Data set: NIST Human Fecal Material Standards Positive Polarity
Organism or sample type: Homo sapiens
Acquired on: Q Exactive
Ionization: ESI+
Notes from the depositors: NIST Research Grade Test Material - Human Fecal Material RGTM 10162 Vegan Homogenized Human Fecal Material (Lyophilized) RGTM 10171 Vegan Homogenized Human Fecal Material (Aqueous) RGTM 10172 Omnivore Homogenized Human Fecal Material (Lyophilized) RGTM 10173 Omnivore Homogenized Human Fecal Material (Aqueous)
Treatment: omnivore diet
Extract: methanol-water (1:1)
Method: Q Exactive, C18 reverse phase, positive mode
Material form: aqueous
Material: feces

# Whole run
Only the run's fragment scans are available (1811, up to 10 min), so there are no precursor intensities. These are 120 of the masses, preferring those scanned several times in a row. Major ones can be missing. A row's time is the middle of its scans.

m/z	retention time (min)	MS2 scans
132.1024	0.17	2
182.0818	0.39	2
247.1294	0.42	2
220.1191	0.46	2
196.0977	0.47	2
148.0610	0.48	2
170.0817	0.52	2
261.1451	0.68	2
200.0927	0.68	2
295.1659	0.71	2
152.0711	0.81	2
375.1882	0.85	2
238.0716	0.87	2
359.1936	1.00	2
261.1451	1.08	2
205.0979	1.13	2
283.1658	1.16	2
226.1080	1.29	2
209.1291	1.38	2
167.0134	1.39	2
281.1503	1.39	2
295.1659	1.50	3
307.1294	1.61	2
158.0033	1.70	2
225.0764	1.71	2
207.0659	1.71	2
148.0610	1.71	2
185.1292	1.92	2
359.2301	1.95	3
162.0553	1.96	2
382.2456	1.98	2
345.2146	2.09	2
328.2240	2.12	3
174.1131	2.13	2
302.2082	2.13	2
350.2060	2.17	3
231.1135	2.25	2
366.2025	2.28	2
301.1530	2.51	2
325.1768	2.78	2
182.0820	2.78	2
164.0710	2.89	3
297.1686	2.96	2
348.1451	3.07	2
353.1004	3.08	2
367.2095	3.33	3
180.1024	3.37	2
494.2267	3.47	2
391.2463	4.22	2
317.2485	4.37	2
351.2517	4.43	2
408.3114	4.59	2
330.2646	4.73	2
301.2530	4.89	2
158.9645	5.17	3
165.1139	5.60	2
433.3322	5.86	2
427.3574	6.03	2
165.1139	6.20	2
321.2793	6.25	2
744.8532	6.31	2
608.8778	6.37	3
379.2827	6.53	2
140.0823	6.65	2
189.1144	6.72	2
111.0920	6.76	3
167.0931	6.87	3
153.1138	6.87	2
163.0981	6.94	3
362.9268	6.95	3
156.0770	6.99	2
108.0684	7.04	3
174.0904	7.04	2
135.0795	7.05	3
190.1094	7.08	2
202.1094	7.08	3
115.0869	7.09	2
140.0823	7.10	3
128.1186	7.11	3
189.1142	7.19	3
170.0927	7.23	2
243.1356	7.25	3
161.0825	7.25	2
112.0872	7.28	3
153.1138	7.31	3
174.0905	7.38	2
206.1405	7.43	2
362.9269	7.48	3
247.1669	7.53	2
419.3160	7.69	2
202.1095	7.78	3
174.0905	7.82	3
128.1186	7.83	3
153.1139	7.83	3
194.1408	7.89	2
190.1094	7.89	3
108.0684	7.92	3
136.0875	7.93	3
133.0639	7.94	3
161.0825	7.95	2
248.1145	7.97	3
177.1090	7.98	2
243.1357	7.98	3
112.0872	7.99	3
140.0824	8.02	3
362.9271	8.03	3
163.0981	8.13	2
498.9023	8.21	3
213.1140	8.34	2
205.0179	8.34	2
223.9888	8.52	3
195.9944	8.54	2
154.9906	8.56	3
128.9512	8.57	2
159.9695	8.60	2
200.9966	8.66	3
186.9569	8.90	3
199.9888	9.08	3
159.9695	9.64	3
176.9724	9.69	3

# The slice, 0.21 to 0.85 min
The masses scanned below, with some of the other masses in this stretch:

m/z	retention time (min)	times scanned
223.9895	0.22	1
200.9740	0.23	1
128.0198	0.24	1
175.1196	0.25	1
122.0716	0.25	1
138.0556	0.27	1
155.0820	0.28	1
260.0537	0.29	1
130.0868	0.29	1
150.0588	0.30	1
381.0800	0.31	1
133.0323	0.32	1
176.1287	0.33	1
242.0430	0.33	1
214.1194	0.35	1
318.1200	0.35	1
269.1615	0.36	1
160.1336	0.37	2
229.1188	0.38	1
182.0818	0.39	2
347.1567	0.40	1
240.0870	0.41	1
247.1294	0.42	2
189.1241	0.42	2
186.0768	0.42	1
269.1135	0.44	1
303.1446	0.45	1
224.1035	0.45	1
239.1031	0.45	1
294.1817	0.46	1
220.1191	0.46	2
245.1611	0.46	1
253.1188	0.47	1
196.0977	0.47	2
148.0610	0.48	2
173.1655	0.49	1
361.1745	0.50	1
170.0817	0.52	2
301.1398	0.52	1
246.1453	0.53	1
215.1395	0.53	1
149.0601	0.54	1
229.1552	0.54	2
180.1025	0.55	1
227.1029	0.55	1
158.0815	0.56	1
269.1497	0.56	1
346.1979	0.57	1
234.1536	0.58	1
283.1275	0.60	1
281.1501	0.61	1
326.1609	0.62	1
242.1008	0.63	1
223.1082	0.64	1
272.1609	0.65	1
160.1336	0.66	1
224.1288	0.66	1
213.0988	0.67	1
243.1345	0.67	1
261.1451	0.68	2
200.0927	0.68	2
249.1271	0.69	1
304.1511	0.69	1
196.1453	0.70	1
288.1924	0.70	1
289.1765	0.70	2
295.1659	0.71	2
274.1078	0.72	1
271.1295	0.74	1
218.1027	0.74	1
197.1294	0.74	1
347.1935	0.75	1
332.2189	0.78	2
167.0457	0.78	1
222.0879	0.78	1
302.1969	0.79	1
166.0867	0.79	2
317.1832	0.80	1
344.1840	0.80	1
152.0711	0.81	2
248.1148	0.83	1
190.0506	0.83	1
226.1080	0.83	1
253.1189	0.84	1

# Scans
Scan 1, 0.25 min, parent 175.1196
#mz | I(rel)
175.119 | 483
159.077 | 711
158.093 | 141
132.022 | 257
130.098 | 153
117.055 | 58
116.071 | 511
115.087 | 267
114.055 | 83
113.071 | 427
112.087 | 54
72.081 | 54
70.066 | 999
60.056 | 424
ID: Best structure, with high confidence: Arginine, NC(N)=NCCCC(N)C(=O)O (C6H14N4O2, [M+H]+). (p = 0.91).
Annotated peaks: 70.066 C4H8N+; 72.081 C4H10N+; 112.087 C5H10N3+ (CH5NO2 lost); 113.071 C5H9N2O+ (CH6N2O lost); 114.055 C5H8NO2+ (CH7N3 lost); 115.087 C5H11N2O+ (CH4N2O lost); 116.071 C5H10NO2+ (*CCCC(N)C(=O)O); 130.098 C5H12N3O+ (CH3NO lost); 158.093 C6H12N3O2+ (NH3 lost); 175.119 precursor
Chance of each structure for C6H14N4O2 [M+H]+: Arginine, NC(N)=NCCCC(N)C(=O)O: 0.91; something else: 0.09

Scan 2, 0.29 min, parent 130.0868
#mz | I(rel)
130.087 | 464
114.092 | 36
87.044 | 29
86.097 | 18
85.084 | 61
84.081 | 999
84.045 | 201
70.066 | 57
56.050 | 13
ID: C6H12NO2+; most likely C6H11NO2 as [M+H]+. No structure assigned. (p = 0.98).
Annotated peaks: 70.066 C4H8N+ (C2H4O2 lost); 84.045 C4H6NO+ (C2H6O lost); 84.081 C5H10N+ (CH2O2 lost); 130.087 precursor
Chance of each structure for C6H11NO2 [M+H]+: Pipecolic acid, O=C(O)C1CCCCN1: 0.35; something else: 0.65

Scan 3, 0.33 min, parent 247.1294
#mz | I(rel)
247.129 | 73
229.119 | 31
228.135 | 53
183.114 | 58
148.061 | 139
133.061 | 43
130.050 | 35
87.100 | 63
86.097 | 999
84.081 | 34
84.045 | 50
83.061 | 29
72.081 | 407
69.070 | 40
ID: The ion is C10H19N2O5+. (p = 1.00). Class: Carboxylic acids and derivatives.
Annotated peaks: 69.070 C5H9+; 72.081 C4H10N+; 84.045 C4H6NO+; 86.097 C5H12N+; 133.061 C4H9N2O3+; 148.061 C5H10NO4+ (C5H9NO lost); 183.114 C9H15N2O2+ (CH2O2 + H2O lost); 247.129 precursor

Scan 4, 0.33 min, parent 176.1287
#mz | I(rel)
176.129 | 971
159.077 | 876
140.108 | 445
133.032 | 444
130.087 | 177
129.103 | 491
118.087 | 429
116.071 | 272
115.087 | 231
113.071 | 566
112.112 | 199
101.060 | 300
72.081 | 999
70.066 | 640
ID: C8H18NO3+; most likely C8H17NO3 as [M+H]+. No structure assigned. (p = 0.95).
Annotated peaks: 70.066 C4H8N+; 72.081 C4H10N+; 101.060 C5H9O2+ (C3H9NO lost); 112.112 C7H14N+ (CH2O2 + H2O lost); 116.071 C5H10NO2+ (C3H8O lost); 118.087 C5H12NO2+ (C3H6O lost); 130.087 C6H12NO2+ (C2H6O lost); 140.108 C8H14NO+ (2 H2O lost); 176.129 precursor
Chance of each structure for C8H17NO3 [M+H]+: 5-(2-hydroxypropylamino)pentanoic acid, CC(O)CNCCCCC(=O)O: 0.24; 5-(3-hydroxypropylamino)pentanoic acid, O=C(O)CCCCNCCCO: 0.04; something else: 0.72

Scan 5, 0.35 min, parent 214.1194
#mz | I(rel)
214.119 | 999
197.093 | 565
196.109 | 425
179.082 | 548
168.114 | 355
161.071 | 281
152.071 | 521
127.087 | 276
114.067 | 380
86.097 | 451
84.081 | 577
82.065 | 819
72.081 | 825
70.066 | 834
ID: C9H16N3O3+; most likely C9H15N3O3 as [M+H]+. No structure assigned. (p = 0.82).
Annotated peaks: 70.066 C4H8N+; 72.081 C4H10N+; 82.065 C5H8N+; 84.081 C5H10N+; 86.097 C5H12N+; 114.067 C4H8N3O+; 127.087 C6H11N2O+ (C3H5NO2 lost); 152.071 C8H10NO2+ (CH6N2O lost); 161.071 C9H9N2O+ (2 H2O + NH3 lost); 168.114 C8H14N3O+ (CH2O2 lost); 179.082 C9H11N2O2+ (H2O + NH3 lost); 196.109 C9H14N3O2+ (H2O lost); 197.093 C9H13N2O3+ (NH3 lost); 214.119 precursor
Chance of each structure: 3-amino-4-[(2S)-2-formylpyrrolidin-1-yl]-4-oxobutanamide, NC(=O)CC(N)C(=O)N1CCCC1C=O as [M+H]+: 0.10; CC(C)C(NC(=O)C=CC(=N)N)C(=O)O as [M+H]+ (in silico): 0.10; Asn-Val, CC(C)C(NC(=O)C(N)CC(N)=O)C(=O)O as [M+H-H2O]+: 0.06; something else: 0.74

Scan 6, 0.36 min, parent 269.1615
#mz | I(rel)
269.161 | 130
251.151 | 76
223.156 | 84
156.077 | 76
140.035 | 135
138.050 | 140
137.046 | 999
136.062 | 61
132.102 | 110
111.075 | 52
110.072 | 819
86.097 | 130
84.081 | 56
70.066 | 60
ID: C12H21N4O3+; most likely C12H20N4O3 as [M+H]+. No structure assigned. (p = 0.98).
Annotated peaks: 70.066 C4H8N+; 84.081 C5H10N+; 86.097 C5H12N+; 110.072 C5H8N3+; 132.102 C6H14NO2+; 137.046 C5H5N4O+; 140.035 C6H6NO3+; 156.077 C6H10N3O2+; 223.156 C11H19N4O+ (CH2O2 lost); 251.151 C12H19N4O2+ (H2O lost); 269.161 precursor
Chance of each structure for C12H20N4O3 [M+H]+: Histidinyl-Isoleucine, CCC(C)C(NC(=O)C(N)Cc1c[nH]cn1)C(=O)O: 0.12; Histidinyl-Leucine, CC(C)CC(NC(=O)C(N)Cc1c[nH]cn1)C(=O)O: 0.10; something else: 0.78

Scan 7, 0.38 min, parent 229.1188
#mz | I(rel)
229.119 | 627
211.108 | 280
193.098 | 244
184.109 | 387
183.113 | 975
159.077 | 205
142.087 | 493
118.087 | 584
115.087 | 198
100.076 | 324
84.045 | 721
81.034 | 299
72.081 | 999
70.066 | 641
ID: C10H17N2O4+; most likely C10H16N2O4 as [M+H]+. No structure assigned. (p = 0.72).
Annotated peaks: 70.066 C4H8N+; 72.081 C4H10N+; 81.034 C5H5O+; 84.045 C4H6NO+; 100.076 C5H10NO+; 115.087 C5H11N2O+; 118.087 C5H12NO2+; 142.087 C7H12NO2+ (C3H5NO2 lost); 159.077 C6H11N2O3+ (C4H6O lost); 183.113 C9H15N2O2+ (CH2O2 lost); 193.098 C10H13N2O2+ (2 H2O lost); 211.108 C10H15N2O3+ (H2O lost); 229.119 precursor
Chance of each structure for C10H16N2O4 [M+H]+: Pyroglutamylvaline, CC(C)C(NC(=O)C1CCC(=O)N1)C(=O)O: 0.19; 3-(3,6-dioxo-5-propan-2-ylpiperazin-2-yl)propanoic acid, CC(C)C1NC(=O)C(CCC(=O)O)NC1=O: 0.03; something else: 0.78

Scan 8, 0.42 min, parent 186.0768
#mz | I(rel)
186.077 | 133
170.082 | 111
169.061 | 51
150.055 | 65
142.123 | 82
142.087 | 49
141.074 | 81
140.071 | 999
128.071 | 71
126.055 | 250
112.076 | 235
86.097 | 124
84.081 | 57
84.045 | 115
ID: The ion is C8H12NO4+. (p = 1.00).
Annotated peaks: 84.045 C4H6NO+; 84.081 C5H10N+; 86.097 C5H12N+ (C3O4 lost); 112.076 C6H10NO+ (C2H2O3 lost); 126.055 C6H8NO2+ (C2H4O2 lost); 128.071 C6H10NO2+ (C2H2O2 lost); 140.071 C7H10NO2+ (CH2O2 lost); 142.087 C7H12NO2+ (CO2 lost); 150.055 C8H8NO2+ (2 H2O lost); 186.077 precursor
Chance of each structure for C8H11NO4 [M+H]+: 1-(2-oxopropanoyl)pyrrolidine-2-carboxylic acid, CC(=O)C(=O)N1CCCC1C(=O)O: 0.23; something else: 0.77

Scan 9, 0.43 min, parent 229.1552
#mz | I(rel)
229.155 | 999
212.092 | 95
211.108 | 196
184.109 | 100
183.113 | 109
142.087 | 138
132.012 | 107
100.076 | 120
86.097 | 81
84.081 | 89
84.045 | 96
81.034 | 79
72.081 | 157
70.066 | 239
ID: The ion is C11H21N2O3+. (p = 0.92).
Annotated peaks: 70.066 C4H8N+; 72.081 C4H10N+; 81.034 C5H5O+; 84.045 C4H6NO+; 84.081 C5H10N+; 86.097 C5H12N+; 100.076 C5H10NO+; 142.087 C7H12NO2+ (C4H9NO lost); 183.113 C9H15N2O2+ (C2H6O lost); 229.155 precursor

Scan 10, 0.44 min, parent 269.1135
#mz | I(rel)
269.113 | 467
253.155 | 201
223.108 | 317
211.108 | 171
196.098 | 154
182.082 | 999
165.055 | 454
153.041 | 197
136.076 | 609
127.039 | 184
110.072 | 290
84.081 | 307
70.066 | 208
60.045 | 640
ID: The ion is C12H17N2O5+. (p = 1.00).
Annotated peaks: 60.045 C2H6NO+; 70.066 C4H8N+; 84.081 C5H10N+; 127.039 C6H7O3+; 136.076 C8H10NO+; 165.055 C9H9O3+; 182.082 C9H12NO3+ (C3H5NO2 lost); 196.098 C10H14NO3+ (C2H3NO2 lost); 211.108 C10H15N2O3+ (C2H2O2 lost); 223.108 C11H15N2O3+ (CH2O2 lost); 269.113 precursor

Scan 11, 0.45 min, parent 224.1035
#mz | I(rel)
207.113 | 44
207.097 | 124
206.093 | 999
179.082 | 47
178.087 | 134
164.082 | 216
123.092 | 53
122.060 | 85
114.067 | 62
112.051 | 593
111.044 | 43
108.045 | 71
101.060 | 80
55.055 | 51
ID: C10H14N3O3+; most likely C10H13N3O3 as [M+H]+. No structure assigned. (p = 0.81).
Annotated peaks: 55.055 C4H7+; 101.060 C5H9O2+; 108.045 C6H6NO+; 111.044 C6H7O2+; 112.051 C4H6N3O+; 114.067 C4H8N3O+; 122.060 C7H8NO+; 123.092 C7H11N2+; 164.082 C8H10N3O+ (C2H4O2 lost); 179.082 C9H11N2O2+ (CH3NO lost); 206.093 C10H12N3O2+ (H2O lost)

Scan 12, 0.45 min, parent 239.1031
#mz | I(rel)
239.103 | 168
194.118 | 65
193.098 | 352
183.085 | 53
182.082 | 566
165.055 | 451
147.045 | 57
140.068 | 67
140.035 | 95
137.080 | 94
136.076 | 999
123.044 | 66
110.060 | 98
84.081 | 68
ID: [M+H]+ of Gly-Tyr (C11H14N2O4); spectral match. NCC(=O)NC(Cc1ccc(O)cc1)C(=O)O Regioisomers cannot be ruled out by MS2.
Annotated peaks: 84.081 C5H10N+; 123.044 C7H7O2+; 136.076 C8H10NO+ tyrosine immonium; 140.035 C6H6NO3+ (C5H9NO lost); 147.045 C9H7O2+ (C2H8N2O2 lost); 165.055 C9H9O3+ (*C(Cc1ccc(O)cc1)C(=O)O); 182.082 C9H12NO3+ (*NC(Cc1ccc(O)cc1)C(=O)O); 193.098 C10H13N2O2+ (CH2O2 lost); 239.103 precursor

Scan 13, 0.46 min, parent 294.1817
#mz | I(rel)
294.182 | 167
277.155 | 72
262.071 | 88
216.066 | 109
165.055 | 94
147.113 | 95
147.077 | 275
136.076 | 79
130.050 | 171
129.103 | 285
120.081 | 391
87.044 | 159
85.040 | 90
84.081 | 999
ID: The ion is C15H24N3O3+. (p = 1.00).
Annotated peaks: 84.081 C5H10N+; 85.040 C3H5N2O+; 87.044 C4H7O2+; 120.081 C8H10N+; 129.103 C6H13N2O+; 130.050 C5H8NO3+; 136.076 C8H10NO+; 147.077 C5H11N2O3+; 147.113 C6H15N2O2+; 165.055 C9H9O3+; 277.155 C15H21N2O3+ (NH3 lost); 294.182 precursor

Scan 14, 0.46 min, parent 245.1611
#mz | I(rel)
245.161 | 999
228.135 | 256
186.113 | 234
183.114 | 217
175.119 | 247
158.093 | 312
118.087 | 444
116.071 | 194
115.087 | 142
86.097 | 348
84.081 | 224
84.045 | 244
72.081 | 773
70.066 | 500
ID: C10H21N4O3+; most likely C10H20N4O3 as [M+H]+. No structure assigned. (p = 0.87).
Annotated peaks: 70.066 C4H8N+; 72.081 C4H10N+; 84.045 C4H6NO+; 84.081 C5H10N+; 86.097 C5H12N+; 115.087 C5H11N2O+; 116.071 C5H10NO2+; 118.087 C5H12NO2+; 158.093 C6H12N3O2+ (C4H9NO lost); 175.119 C6H15N4O2+ (C4H6O lost); 183.114 C9H15N2O2+ (CH6N2O lost); 186.113 C9H16NO3+ (CH5N3 lost); 228.135 C10H18N3O3+ (NH3 lost); 245.161 precursor
Chance of each structure for C10H20N4O3 [M+H]+: C4:0 N-Acyl Arginine, CCCC(=O)NC(CCCNC(=N)N)C(=O)O (in silico): 0.07; CC(C)C(=O)NC(CCCNC(=N)N)C(=O)O (in silico): 0.04; something else: 0.89

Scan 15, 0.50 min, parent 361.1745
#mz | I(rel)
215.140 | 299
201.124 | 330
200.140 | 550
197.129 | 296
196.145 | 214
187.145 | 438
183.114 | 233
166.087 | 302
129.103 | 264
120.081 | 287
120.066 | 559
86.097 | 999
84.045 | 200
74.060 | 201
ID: C14H25N4O7+; most likely C14H24N4O7 as [M+H]+. No structure assigned. (p = 0.92).
Annotated peaks: 74.060 C3H8NO+; 84.045 C4H6NO+; 86.097 C5H12N+; 120.066 C4H10NO3+; 120.081 C8H10N+; 129.103 C6H13N2O+; 166.087 C9H12NO2+; 183.114 C9H15N2O2+; 187.145 C9H19N2O2+; 196.145 C10H18N3O+; 197.129 C10H17N2O2+; 200.140 C9H18N3O2+; 201.124 C9H17N2O3+; 215.140 C10H19N2O3+

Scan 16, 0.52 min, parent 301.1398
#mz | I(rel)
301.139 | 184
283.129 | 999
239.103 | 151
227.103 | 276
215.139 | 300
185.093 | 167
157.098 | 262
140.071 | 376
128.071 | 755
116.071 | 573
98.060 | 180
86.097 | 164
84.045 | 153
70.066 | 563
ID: C13H21N2O6+; most likely C13H20N2O6 as [M+H]+. No structure assigned. (p = 0.81).
Annotated peaks: 70.066 C4H8N+; 84.045 C4H6NO+; 86.097 C5H12N+; 98.060 C5H8NO+; 116.071 C5H10NO2+; 128.071 C6H10NO2+; 140.071 C7H10NO2+; 157.098 C7H13N2O2+; 185.093 C8H13N2O3+; 215.139 C10H19N2O3+ (C3H2O3 lost); 227.103 C10H15N2O4+ (C3H6O2 lost); 239.103 C11H15N2O4+ (C2H6O2 lost); 283.129 C13H19N2O5+ (H2O lost); 301.139 precursor

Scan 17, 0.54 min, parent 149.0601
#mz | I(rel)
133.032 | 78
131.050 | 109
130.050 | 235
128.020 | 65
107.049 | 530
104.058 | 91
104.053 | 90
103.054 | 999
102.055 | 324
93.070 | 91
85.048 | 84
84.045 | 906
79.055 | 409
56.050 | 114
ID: C9H9O2+; most likely C9H8O2 as [M+H]+. No structure assigned. (p = 0.99).
Annotated peaks: 79.055 C6H7+ (C3H2O2 lost); 93.070 C7H9+ (C2O2 lost); 103.054 C8H7+ (CH2O2 lost); 107.049 C7H7O+ (C2H2O lost); 131.050 C9H7O+ (H2O lost)

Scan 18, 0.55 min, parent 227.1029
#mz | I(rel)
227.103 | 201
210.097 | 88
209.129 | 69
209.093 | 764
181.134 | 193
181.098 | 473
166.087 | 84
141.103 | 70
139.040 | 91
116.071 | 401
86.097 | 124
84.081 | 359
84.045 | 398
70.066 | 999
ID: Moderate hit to PyroGlu-Pro, C1CCC(C(=O)O)N1C(=O)C1CCC(=O)N1; C10H14N2O4 as [M+H]+. The formula is firmer than the structure.
Annotated peaks: 70.066 C4H8N+; 84.045 C4H6NO+; 84.081 C5H10N+; 86.097 C5H12N+; 116.071 C5H10NO2+; 141.103 C7H13N2O+ (C3H2O3 lost); 181.098 C9H13N2O2+ (CH2O2 lost); 209.093 C10H13N2O3+ (H2O lost); 227.103 precursor

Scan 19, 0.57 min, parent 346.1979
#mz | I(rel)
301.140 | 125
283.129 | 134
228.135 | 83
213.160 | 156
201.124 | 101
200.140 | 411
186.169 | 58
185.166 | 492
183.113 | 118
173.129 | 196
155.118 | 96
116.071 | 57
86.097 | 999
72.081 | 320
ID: C15H28N3O6+; most likely C15H27N3O6 as [M+H]+. No structure assigned. (p = 0.98).
Annotated peaks: 72.081 C4H10N+; 86.097 C5H12N+; 116.071 C5H10NO2+; 155.118 C8H15N2O+; 173.129 C8H17N2O2+; 183.113 C9H15N2O2+; 185.166 C10H21N2O+; 200.140 C9H18N3O2+; 201.124 C9H17N2O3+; 213.160 C11H21N2O2+; 228.135 C10H18N3O3+; 283.129 C13H19N2O5+; 301.140 C13H21N2O6+ (C2H7N lost)

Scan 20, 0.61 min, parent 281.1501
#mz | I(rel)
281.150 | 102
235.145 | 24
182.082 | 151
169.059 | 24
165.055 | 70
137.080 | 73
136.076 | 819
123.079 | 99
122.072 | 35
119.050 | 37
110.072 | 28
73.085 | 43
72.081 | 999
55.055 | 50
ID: Level 3: C14H20N2O4 | [M+H]+ | Val-Tyr or isomer | CC(C)C(N)C(=O)NC(Cc1ccc(O)cc1)C(=O)O The isomer Tyrosyl-Valine (CC(C)C(NC(=O)C(N)Cc1ccc(O)cc1)C(=O)O) fits about as well.
Annotated peaks: 55.055 C4H7+; 72.081 C4H10N+; 119.050 C8H7O+; 136.076 C8H10NO+; 165.055 C9H9O3+; 182.082 C9H12NO3+ (C5H9NO lost); 235.145 C13H19N2O2+ (CH2O2 lost); 281.150 precursor

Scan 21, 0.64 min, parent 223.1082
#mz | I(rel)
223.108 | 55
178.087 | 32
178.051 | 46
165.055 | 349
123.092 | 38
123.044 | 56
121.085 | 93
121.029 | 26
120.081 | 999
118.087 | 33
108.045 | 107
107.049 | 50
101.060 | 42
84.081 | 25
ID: C11H15N2O3+; most likely C11H14N2O3 as [M+H]+. No structure assigned. (p = 0.85).
Annotated peaks: 101.060 C5H9O2+; 107.049 C7H7O+; 108.045 C6H6NO+; 120.081 C8H10N+; 123.044 C7H7O2+; 165.055 C9H9O3+ (C2H6N2 lost); 178.051 C9H8NO3+ (C2H7N lost); 223.108 precursor

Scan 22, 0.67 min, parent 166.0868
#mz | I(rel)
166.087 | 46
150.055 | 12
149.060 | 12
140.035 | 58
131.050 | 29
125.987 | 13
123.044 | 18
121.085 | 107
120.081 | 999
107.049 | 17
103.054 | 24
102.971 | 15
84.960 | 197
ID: Level 3: C9H11NO2 | [M+H]+ | Phenylalanine or isomer | NC(Cc1ccccc1)C(=O)O.
Annotated peaks: 103.054 C8H7+ (CH5NO2 lost); 107.049 C7H7O+ (C2H5NO lost); 120.081 C8H10N+ (CH2O2 lost); 131.050 C9H7O+ (H2O + NH3 lost); 149.060 C9H9O2+ (NH3 lost); 166.087 precursor

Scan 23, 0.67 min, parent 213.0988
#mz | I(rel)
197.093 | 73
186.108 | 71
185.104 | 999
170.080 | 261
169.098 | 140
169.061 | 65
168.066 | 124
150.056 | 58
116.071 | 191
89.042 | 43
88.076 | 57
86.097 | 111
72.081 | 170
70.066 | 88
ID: C8H13N4O3+; most likely C8H12N4O3 as [M+H]+. No structure assigned. (p = 0.91).
Annotated peaks: 70.066 C4H8N+; 72.081 C4H10N+; 86.097 C5H12N+; 88.076 C4H10NO+; 116.071 C5H10NO2+ (C3H3N3O lost); 169.061 C7H9N2O3+ (CH4N2 lost); 170.080 C6H10N4O2+•; 185.104 C7H13N4O2+ (CO lost)
Chance of each structure for C8H12N4O3 [M+H]+: CN(C=O)c1c(N)n(C)c(=O)n(C)c1=O: 0.48; something else: 0.52

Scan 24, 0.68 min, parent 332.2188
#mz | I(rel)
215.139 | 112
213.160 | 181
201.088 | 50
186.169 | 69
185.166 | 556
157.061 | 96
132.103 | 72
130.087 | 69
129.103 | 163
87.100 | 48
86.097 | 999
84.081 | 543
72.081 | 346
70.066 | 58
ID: C15H30N3O5+; most likely C15H29N3O5 as [M+H]+. No structure assigned. (p = 0.95).
Annotated peaks: 70.066 C4H8N+; 72.081 C4H10N+; 84.081 C5H10N+; 86.097 C5H12N+; 129.103 C6H13N2O+; 130.087 C6H12NO2+; 132.103 C6H14NO2+; 157.061 C6H9N2O3+; 185.166 C10H21N2O+; 201.088 C8H13N2O4+; 213.160 C11H21N2O2+; 215.139 C10H19N2O3+
Chance of each structure for C15H29N3O5 [M+H]+: Leu-Val-Thr, CC(C)CC(N)C(=O)NC(C(=O)NC(C(=O)O)C(C)O)C(C)C: 0.09; Ile-Val-Thr, CCC(C)C(N)C(=O)NC(C(=O)NC(C(=O)O)C(C)O)C(C)C: 0.03; something else: 0.88

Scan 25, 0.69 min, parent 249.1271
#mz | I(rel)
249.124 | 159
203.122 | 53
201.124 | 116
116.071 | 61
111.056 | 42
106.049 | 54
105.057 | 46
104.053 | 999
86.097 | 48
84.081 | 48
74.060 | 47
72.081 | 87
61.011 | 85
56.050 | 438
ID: C10H20N2O3S, [M+H]+: met-val or an isomer (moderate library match). CSCCC(N)C(=O)NC(C(=O)O)C(C)C.
Annotated peaks: 56.050 C3H6N+; 61.011 C2H5S+; 72.081 C4H10N+; 74.060 C3H8NO+; 84.081 C5H10N+; 86.097 C5H12N+; 104.053 C4H10NS+; 116.071 C5H10NO2+; 201.124 C9H17N2O3+ (CH4S lost); 203.122 C9H19N2OS+ (CH2O2 lost)

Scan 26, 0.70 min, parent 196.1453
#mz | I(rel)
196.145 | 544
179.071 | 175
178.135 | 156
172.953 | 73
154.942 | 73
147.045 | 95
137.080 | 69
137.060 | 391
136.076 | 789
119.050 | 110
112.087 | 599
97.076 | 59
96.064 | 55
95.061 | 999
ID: C10H18N3O+; most likely C10H17N3O as [M+H]+. No structure assigned. (p = 0.97). Class: Fatty Acyls.
Annotated peaks: 95.061 C5H7N2+; 97.076 C5H9N2+ (C5H9NO lost); 112.087 C5H10N3+ (C5H8O lost); 136.076 C8H10NO+ (C2H8N2 lost); 178.135 C10H16N3+ (H2O lost); 196.145 precursor

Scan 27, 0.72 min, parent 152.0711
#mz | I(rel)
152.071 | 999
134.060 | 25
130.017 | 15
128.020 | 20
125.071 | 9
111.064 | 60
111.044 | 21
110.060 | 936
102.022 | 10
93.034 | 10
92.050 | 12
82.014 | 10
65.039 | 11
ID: Acetaminophen, C8H9NO2, [M+H]+, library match (level 2). SMILES CC(=O)Nc1ccc(O)cc1 Could also be 2-Acetamidophenol (CC(=O)Nc1ccccc1O).
Annotated peaks: 65.039 C5H5+ (C3H5NO2 lost); 92.050 C6H6N+ (C2H4O2 lost); 93.034 C6H5O+ (C2H5NO lost); 110.060 C6H8NO+ (C2H2O lost); 111.044 C6H7O2+ (C2H3N lost); 134.060 C8H8NO+ (H2O lost); 152.071 precursor

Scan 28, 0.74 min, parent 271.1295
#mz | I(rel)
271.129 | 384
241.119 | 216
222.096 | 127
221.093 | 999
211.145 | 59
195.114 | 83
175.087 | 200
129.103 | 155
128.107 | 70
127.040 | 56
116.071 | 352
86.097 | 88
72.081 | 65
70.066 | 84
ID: C12H19N2O5+; most likely C12H18N2O5 as [M+H]+. No structure assigned. (p = 0.81).
Annotated peaks: 70.066 C4H8N+; 72.081 C4H10N+; 86.097 C5H12N+; 116.071 C5H10NO2+; 127.040 C6H7O3+; 128.107 C7H14NO+; 129.103 C6H13N2O+; 175.087 C10H11N2O+; 195.114 C10H15N2O2+ (C2H4O3 lost); 221.093 C11H13N2O3+; 241.119 C11H17N2O4+ (CH2O lost); 271.129 precursor

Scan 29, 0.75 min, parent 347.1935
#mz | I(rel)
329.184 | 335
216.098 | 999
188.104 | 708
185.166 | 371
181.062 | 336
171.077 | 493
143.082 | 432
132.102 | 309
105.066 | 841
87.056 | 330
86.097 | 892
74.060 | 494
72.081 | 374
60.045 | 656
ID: C14H27N4O6+; most likely C14H26N4O6 as [M+H]+. No structure assigned. (p = 0.94).
Annotated peaks: 60.045 C2H6NO+; 72.081 C4H10N+; 74.060 C3H8NO+; 86.097 C5H12N+; 87.056 C3H7N2O+; 105.066 C3H9N2O2+; 132.102 C6H14NO2+; 143.082 C6H11N2O2+; 171.077 C7H11N2O3+; 181.062 C8H9N2O3+; 185.166 C10H21N2O+; 188.104 C7H14N3O3+; 216.098 C8H14N3O4+; 329.184 C14H25N4O5+ (H2O lost)

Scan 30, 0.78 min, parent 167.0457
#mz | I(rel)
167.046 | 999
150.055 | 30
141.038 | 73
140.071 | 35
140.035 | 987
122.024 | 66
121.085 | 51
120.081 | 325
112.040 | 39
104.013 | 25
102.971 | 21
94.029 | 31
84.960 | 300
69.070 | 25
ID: C7H7N2O3+; most likely C7H6N2O3 as [M+H]+. No structure assigned. (p = 0.99).
Annotated peaks: 122.024 C6H4NO2+ (CH3NO lost); 140.035 C6H6NO3+ (HCN lost); 167.046 precursor

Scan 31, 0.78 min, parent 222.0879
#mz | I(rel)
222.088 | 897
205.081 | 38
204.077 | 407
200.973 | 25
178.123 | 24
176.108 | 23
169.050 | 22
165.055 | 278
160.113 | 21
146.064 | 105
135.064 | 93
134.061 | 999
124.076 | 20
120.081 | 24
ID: The ion is C10H12N3O3+. (p = 0.94).
Annotated peaks: 134.061 C8H8NO+ (C2H4N2O2 lost); 165.055 C9H9O3+ (CH3N3 lost); 204.077 C10H10N3O2+ (H2O lost); 222.088 precursor
Chance of each structure for C10H11N3O3 [M+H]+: phorbatopsin B, NC1=NC(=O)C(C(O)c2ccc(O)cc2)N1: 0.17; CN1C(=Cc2ccc(CO)o2)C(=O)N=C1N (in silico): 0.03; something else: 0.80

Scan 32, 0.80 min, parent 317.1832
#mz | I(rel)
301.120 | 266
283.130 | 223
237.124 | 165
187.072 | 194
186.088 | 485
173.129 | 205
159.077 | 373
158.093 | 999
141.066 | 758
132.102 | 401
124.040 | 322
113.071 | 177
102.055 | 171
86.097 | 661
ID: C13H25N4O5+; most likely C13H24N4O5 as [M+H]+. No structure assigned. (p = 1.00).
Annotated peaks: 86.097 C5H12N+; 102.055 C4H8NO2+; 113.071 C5H9N2O+; 124.040 C6H6NO2+; 132.102 C6H14NO2+; 141.066 C6H9N2O2+; 158.093 C6H12N3O2+; 159.077 C6H11N2O3+; 173.129 C8H17N2O2+; 186.088 C7H12N3O3+; 187.072 C7H11N2O4+; 237.124 C12H17N2O3+
Chance of each structure for C13H24N4O5 [M+H]+: Asn-Ala-Ile, CCC(C)C(NC(=O)C(C)NC(=O)C(N)CC(N)=O)C(=O)O: 0.11; Asn-Ala-Leu, CC(C)CC(NC(=O)C(C)NC(=O)C(N)CC(N)=O)C(=O)O: 0.11; something else: 0.78

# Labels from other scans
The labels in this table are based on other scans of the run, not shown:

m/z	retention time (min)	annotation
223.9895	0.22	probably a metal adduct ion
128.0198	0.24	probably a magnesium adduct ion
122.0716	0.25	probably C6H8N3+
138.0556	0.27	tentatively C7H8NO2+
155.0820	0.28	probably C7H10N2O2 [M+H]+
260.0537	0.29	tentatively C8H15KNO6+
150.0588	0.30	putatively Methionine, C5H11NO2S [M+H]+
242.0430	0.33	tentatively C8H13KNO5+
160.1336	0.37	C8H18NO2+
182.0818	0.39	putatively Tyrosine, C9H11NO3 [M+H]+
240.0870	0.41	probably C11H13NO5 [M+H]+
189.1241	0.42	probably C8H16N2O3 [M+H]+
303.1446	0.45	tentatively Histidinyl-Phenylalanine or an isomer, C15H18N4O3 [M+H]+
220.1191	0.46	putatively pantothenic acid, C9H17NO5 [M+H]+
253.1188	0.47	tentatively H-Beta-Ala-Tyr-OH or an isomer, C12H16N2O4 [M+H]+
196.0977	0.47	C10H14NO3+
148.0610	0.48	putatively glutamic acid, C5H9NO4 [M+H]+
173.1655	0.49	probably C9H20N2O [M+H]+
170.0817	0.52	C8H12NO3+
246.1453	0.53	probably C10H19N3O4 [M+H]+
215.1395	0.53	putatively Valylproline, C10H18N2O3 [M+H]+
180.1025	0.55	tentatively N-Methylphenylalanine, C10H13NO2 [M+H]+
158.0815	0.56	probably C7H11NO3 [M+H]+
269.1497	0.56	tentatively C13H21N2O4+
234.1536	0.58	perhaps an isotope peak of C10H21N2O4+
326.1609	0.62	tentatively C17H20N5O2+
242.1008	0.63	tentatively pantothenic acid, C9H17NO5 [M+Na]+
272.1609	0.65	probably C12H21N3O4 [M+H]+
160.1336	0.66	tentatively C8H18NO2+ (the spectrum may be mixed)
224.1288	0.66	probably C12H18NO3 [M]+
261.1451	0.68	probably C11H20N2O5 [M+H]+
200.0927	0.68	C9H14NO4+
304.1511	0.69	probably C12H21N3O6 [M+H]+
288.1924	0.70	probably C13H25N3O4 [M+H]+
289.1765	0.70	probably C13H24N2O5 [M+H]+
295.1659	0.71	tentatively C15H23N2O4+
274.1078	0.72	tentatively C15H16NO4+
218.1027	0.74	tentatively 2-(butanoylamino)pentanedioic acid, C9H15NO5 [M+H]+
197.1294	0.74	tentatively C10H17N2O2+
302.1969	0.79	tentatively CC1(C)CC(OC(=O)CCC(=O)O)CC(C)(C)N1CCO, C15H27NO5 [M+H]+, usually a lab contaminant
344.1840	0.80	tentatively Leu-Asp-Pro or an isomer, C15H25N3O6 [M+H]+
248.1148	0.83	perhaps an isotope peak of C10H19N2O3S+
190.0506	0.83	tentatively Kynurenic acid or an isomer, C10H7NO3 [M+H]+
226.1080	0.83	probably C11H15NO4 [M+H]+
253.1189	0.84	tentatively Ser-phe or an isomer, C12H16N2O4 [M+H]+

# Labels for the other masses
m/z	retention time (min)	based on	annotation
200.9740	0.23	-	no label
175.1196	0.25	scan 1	Arginine, C6H14N4O2 [M+H]+
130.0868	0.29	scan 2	probably C6H11NO2 [M+H]+
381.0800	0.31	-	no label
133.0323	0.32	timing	probably [M+H-NH3]+ of the molecule that gives 150.0588 (putatively Methionine)
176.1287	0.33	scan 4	probably C8H17NO3 [M+H]+
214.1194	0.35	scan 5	probably C9H15N3O3 [M+H]+
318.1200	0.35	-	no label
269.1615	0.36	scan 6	probably C12H20N4O3 [M+H]+
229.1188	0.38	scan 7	probably C10H16N2O4 [M+H]+
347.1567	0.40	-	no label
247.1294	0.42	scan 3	C10H19N2O5+
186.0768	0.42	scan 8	C8H12NO4+
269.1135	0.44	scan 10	C12H17N2O5+
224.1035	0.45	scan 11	probably C10H13N3O3 [M+H]+
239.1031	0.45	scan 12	putatively Gly-Tyr, C11H14N2O4 [M+H]+
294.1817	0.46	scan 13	C15H24N3O3+
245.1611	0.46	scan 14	probably C10H20N4O3 [M+H]+
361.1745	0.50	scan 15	probably C14H24N4O7 [M+H]+
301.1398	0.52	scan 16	probably C13H20N2O6 [M+H]+
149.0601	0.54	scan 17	probably C9H8O2 [M+H]+
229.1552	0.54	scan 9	C11H21N2O3+
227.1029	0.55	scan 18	tentatively PyroGlu-Pro or an isomer, C10H14N2O4 [M+H]+
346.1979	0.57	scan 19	probably C15H27N3O6 [M+H]+
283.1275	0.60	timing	probably [M+Na]+ of the molecule that gives 261.1451 (C11H20N2O5)
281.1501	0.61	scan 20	tentatively Val-Tyr or an isomer, C14H20N2O4 [M+H]+
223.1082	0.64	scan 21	probably C11H14N2O3 [M+H]+
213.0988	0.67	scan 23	probably C8H12N4O3 [M+H]+
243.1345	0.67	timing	probably [M+H-H2O]+ of the molecule that gives 261.1451 (C11H20N2O5)
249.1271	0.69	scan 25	tentatively met-val or an isomer, C10H20N2O3S [M+H]+
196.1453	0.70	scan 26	probably C10H17N3O [M+H]+
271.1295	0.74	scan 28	probably C12H18N2O5 [M+H]+
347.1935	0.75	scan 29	probably C14H26N4O6 [M+H]+
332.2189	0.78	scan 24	probably C15H29N3O5 [M+H]+
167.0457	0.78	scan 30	probably C7H6N2O3 [M+H]+
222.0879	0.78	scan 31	C10H12N3O3+
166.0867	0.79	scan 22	tentatively Phenylalanine or an isomer, C9H11NO2 [M+H]+
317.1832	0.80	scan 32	probably C13H24N4O5 [M+H]+
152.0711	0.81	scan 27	putatively Acetaminophen or an isomer, C8H9NO2 [M+H]+

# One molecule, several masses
- At 0.30 min, 2 masses probably come from one molecule, putatively Methionine (C5H11NO2S): 150.0588 [M+H]+ and 133.0323 [M+H-NH3]+.
- At 0.68 min, 3 masses probably come from one molecule, C11H20N2O5: 261.1451 [M+H]+, 283.1275 [M+Na]+ and 243.1345 [M+H-H2O]+.